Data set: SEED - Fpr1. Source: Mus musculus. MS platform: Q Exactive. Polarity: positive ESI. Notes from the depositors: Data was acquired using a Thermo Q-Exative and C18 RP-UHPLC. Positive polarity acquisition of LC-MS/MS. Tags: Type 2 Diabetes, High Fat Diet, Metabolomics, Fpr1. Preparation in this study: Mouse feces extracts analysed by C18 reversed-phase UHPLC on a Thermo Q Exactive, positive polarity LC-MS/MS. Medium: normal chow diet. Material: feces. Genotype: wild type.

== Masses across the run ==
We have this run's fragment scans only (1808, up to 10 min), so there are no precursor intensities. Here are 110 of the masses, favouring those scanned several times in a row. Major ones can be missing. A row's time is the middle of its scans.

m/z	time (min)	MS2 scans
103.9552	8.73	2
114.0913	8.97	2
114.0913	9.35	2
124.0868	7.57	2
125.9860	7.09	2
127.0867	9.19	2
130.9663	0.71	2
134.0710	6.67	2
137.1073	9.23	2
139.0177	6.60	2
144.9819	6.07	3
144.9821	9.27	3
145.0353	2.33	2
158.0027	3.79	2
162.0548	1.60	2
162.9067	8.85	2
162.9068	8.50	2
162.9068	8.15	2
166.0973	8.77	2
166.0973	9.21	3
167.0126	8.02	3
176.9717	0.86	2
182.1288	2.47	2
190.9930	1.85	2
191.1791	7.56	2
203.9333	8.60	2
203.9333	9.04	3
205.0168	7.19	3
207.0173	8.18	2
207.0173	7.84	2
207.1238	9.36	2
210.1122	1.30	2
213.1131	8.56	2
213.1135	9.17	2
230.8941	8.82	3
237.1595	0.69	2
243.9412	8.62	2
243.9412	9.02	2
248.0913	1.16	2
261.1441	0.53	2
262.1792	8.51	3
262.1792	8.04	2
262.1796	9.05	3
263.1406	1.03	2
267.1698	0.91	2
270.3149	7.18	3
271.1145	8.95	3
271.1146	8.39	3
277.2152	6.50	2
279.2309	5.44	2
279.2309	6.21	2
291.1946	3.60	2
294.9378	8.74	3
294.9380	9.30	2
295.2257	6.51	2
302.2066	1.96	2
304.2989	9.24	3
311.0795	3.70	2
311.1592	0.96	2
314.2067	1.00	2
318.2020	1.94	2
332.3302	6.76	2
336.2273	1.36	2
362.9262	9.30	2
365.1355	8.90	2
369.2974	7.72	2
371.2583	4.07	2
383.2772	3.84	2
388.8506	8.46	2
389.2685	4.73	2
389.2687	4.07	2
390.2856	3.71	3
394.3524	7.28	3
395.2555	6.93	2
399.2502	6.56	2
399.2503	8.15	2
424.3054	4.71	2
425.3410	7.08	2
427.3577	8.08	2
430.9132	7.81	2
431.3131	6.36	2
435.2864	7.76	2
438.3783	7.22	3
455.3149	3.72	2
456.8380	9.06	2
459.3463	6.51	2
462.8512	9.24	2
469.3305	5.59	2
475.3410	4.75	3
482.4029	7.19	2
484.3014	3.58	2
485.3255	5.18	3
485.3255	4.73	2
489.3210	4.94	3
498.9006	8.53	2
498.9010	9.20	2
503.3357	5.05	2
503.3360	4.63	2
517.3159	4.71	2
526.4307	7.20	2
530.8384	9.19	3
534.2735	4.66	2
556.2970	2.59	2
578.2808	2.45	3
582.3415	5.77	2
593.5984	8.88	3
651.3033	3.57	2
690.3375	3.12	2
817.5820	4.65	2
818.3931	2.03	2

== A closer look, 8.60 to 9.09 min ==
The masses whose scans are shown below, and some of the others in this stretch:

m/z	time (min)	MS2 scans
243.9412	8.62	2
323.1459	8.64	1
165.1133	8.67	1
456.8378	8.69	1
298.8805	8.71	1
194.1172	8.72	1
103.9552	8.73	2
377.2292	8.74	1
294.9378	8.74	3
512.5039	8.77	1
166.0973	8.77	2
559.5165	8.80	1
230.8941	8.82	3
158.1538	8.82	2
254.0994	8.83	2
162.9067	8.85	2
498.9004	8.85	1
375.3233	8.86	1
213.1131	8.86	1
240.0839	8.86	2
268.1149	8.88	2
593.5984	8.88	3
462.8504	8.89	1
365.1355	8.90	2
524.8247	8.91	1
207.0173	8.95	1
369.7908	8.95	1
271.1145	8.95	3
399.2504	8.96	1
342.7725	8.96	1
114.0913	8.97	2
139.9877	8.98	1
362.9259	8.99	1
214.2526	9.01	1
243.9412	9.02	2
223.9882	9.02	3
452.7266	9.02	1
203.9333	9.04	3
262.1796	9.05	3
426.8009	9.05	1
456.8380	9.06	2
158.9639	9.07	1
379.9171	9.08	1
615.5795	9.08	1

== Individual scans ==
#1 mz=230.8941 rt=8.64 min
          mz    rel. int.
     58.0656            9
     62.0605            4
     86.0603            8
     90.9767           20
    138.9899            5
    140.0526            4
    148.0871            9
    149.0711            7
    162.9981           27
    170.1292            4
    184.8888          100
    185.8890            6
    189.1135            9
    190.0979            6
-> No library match. No formula scored well. Mass differences fit CH2O2 to 184.8888.

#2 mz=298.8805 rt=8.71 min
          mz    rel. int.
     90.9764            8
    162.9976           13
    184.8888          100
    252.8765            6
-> Likely inorganic or metal-containing ion. Estimated probability 0.80.

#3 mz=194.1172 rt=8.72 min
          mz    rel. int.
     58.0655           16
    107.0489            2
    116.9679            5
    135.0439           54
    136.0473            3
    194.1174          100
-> Tentatively (4-carboxyphenyl)methyl-trimethylazanium, C[N+](C)(C)Cc1ccc(C(=O)O)cc1 (C11H16NO2, [M]+). Estimated probability 0.57.
Fragment ions: 194.1174 C11H16NO2+ precursor; 135.0439 C8H7O2+ loss of C3H9N; 107.0489 C7H7O+ loss of C4H9NO; 58.0655 C3H8N+ loss of C8H8O2
Structure candidates for C11H16NO2 [M]+, most likely first: (4-carboxyphenyl)methyl-trimethylazanium, C[N+](C)(C)Cc1ccc(C(=O)O)cc1: 0.57; (3-carboxyphenyl)methyl-trimethylazanium, C[N+](C)(C)Cc1cccc(C(=O)O)c1: 0.06; other: 0.37

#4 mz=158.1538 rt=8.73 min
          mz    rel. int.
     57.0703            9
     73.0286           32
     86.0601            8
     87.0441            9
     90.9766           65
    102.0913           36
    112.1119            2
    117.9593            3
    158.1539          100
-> Tentative composition C9H20NO+.

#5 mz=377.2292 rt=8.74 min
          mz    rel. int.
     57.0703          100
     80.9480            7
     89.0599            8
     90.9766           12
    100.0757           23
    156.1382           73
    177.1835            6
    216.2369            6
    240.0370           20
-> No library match. No formula scored well. Small ions: 156.1382 C9H18NO+, 100.0757 C5H10NO+, 89.0599 C4H9O2+, 57.0703 C4H9+.

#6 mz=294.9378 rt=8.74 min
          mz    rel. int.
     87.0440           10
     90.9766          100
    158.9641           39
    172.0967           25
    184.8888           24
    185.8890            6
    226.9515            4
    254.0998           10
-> Likely salt cluster ion. Estimated probability 0.80.

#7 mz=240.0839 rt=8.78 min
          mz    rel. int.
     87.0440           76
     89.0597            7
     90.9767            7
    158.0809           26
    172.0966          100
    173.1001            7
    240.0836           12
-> Tentative composition C9H15NNaO5+. This ion alone may not settle the call. Estimated probability 0.88.
Fragment ions: 240.0836 C9H15NNaO5+ precursor; 172.0966 C8H14NO3+ loss of CHNaO2; 158.0809 C7H12NO3+ loss of C2H3NaO2; 89.0597 C4H9O2+ loss of C5H6NNaO3; 87.0440 C4H7O2+ loss of C5H8NNaO3

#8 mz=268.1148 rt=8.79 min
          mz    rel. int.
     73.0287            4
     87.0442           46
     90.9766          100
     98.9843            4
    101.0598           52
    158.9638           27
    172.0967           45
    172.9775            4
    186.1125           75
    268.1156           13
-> Tentative composition C11H19NNaO5+. This ion alone may not settle the call. Estimated probability 0.60.
Fragment ions: 268.1156 C11H19NNaO5+ precursor; 186.1125 C9H16NO3+ loss of C2H3NaO2; 172.0967 C8H14NO3+ loss of C3H5NaO2; 101.0598 C5H9O2+ loss of C6H10NNaO3; 87.0442 C4H7O2+ loss of C7H12NNaO3

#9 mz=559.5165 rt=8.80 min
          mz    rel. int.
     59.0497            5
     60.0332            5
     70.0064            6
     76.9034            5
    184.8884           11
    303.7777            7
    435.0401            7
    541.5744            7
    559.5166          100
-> Likely inorganic or metal-containing ion. A better scan would help confirm this. Estimated probability 0.78.

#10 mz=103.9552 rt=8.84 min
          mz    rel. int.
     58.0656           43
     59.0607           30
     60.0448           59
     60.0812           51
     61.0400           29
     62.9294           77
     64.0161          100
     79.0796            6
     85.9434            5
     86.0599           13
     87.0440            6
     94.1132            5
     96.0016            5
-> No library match. No formula scored well.

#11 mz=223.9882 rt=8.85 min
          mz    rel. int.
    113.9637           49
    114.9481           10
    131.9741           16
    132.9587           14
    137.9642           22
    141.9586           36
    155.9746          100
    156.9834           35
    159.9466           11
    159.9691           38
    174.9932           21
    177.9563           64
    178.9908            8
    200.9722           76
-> Likely inorganic or metal-containing ion. Estimated probability 0.80.

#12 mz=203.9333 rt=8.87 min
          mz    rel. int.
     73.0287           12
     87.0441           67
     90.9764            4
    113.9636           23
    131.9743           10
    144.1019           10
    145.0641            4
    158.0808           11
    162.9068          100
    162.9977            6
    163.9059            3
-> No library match. No formula scored well.

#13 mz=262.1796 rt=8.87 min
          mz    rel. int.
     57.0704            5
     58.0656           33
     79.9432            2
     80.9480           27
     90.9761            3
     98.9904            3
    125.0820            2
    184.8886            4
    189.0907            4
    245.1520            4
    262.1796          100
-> Tentative composition C16H24NO2+. A better scan would help confirm this. Estimated probability 0.90.
Fragment ions: 262.1796 C16H24NO2+ precursor; 189.0907 C12H13O2+ loss of C4H11N; 58.0656 C3H8N+; 57.0704 C4H9+

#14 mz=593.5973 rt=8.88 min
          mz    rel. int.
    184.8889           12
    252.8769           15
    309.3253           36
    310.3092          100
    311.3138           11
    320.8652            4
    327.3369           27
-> Likely CCCCCCCCCCCCCCCCCC(=O)NCCNC(=O)CCCCCCCCCCCCCCCCC or a close isomer (C38H76N2O2, [M+H]+). Estimated probability 0.74.
Fragment ions: 327.3369 C20H43N2O+; 310.3092 C20H40NO+; 309.3253 C20H41N2+

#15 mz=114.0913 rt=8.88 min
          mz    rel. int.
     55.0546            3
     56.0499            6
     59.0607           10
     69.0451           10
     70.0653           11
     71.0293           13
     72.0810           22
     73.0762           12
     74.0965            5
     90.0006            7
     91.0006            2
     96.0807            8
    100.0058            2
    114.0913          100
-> C6H12NO+; most likely C6H11NO as [M+H]+. No structure assigned.

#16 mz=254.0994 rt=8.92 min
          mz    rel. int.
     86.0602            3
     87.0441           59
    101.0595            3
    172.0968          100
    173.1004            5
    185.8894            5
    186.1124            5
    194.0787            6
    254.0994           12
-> Tentatively 2-[acetyl(2-acetyloxyethyl)amino]ethyl acetate, CC(=O)OCCN(CCOC(C)=O)C(C)=O (C10H17NO5, [M+Na]+). Estimated probability 0.65.
Fragment ions: 254.0994 C10H17NNaO5+ precursor; 194.0787 C8H13NNaO3+ loss of C2H4O2; 186.1124 C9H16NO3+ loss of CHNaO2; 172.0968 C8H14NO3+ loss of C2H3NaO2; 87.0441 C4H7O2+ loss of C6H10NNaO3
Structure candidates for C10H17NO5 [M+Na]+, most likely first: 2-[acetyl(2-acetyloxyethyl)amino]ethyl acetate, CC(=O)OCCN(CCOC(C)=O)C(C)=O: 0.65; other: 0.35

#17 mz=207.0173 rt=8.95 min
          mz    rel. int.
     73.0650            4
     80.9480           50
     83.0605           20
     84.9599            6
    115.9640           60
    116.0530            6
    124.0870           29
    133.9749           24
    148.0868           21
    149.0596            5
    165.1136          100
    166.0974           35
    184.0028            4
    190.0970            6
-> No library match. No formula scored well. Small ions: 83.0605 C4H7N2+.

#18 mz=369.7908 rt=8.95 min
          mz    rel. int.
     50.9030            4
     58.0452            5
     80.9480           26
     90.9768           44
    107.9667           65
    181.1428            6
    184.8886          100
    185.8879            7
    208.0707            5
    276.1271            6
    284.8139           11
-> Likely inorganic or metal-containing ion. Estimated probability 0.80.

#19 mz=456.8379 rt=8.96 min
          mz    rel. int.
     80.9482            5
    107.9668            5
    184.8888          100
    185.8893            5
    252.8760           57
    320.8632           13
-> Likely inorganic or metal-containing ion. Estimated probability 0.80.

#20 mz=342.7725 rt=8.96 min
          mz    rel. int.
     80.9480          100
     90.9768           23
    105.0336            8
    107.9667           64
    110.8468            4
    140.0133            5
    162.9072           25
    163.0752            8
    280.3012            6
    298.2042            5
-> Likely inorganic or metal-containing ion. Estimated probability 0.80.

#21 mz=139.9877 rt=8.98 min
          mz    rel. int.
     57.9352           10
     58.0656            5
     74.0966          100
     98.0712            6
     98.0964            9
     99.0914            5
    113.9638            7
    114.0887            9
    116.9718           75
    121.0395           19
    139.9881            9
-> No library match. No formula scored well.

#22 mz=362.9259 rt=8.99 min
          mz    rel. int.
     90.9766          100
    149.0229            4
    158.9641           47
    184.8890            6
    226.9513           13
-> Likely salt cluster ion. Estimated probability 0.94.

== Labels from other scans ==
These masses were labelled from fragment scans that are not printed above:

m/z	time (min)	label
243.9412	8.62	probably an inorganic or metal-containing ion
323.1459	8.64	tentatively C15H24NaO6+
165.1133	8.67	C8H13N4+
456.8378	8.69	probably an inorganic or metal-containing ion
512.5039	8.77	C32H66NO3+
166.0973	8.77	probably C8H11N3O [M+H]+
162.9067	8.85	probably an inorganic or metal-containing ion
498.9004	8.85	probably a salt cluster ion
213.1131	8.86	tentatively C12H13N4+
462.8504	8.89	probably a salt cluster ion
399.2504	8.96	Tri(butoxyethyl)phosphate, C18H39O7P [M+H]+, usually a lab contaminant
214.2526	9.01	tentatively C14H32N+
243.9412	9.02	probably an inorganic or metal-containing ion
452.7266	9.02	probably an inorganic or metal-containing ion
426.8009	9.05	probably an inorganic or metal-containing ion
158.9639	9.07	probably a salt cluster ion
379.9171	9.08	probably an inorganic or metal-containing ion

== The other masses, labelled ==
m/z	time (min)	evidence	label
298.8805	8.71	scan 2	probably an inorganic or metal-containing ion
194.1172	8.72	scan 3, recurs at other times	tentatively (4-carboxyphenyl)methyl-trimethylazanium, C11H16NO2 [M]+, usually a lab contaminant (perhaps background, or a peak's tail)
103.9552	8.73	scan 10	unknown
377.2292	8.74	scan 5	unknown
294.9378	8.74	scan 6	probably a salt cluster ion
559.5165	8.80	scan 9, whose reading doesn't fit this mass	unknown
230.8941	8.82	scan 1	unknown
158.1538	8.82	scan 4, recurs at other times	tentatively C9H20NO+ (perhaps background, or a peak's tail)
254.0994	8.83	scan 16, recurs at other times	tentatively 2-[acetyl(2-acetyloxyethyl)amino]ethyl acetate, C10H17NO5 [M+Na]+, usually a lab contaminant (perhaps background, or a peak's tail)
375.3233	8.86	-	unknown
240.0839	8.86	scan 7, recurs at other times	tentatively C9H15NNaO5+ (perhaps background, or a peak's tail)
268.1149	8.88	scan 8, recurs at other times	tentatively C11H19NNaO5+ (perhaps background, or a peak's tail)
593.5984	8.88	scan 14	likely CCCCCCCCCCCCCCCCCC(=O)NCCNC(=O)CCCCCCCCCCCCCCCCC or an isomer, C38H76N2O2 [M+H]+, usually a lab contaminant
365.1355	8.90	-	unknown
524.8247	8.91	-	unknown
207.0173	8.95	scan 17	unknown
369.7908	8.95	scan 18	probably an inorganic or metal-containing ion
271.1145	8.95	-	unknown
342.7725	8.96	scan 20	probably an inorganic or metal-containing ion
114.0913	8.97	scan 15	probably C6H11NO [M+H]+
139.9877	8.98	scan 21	unknown
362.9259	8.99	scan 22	probably a salt cluster ion
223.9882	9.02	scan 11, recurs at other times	probably an inorganic or metal-containing ion (perhaps background, or a peak's tail)
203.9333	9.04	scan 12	unknown
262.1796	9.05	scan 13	tentatively C16H24NO2+
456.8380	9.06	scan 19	probably an inorganic or metal-containing ion
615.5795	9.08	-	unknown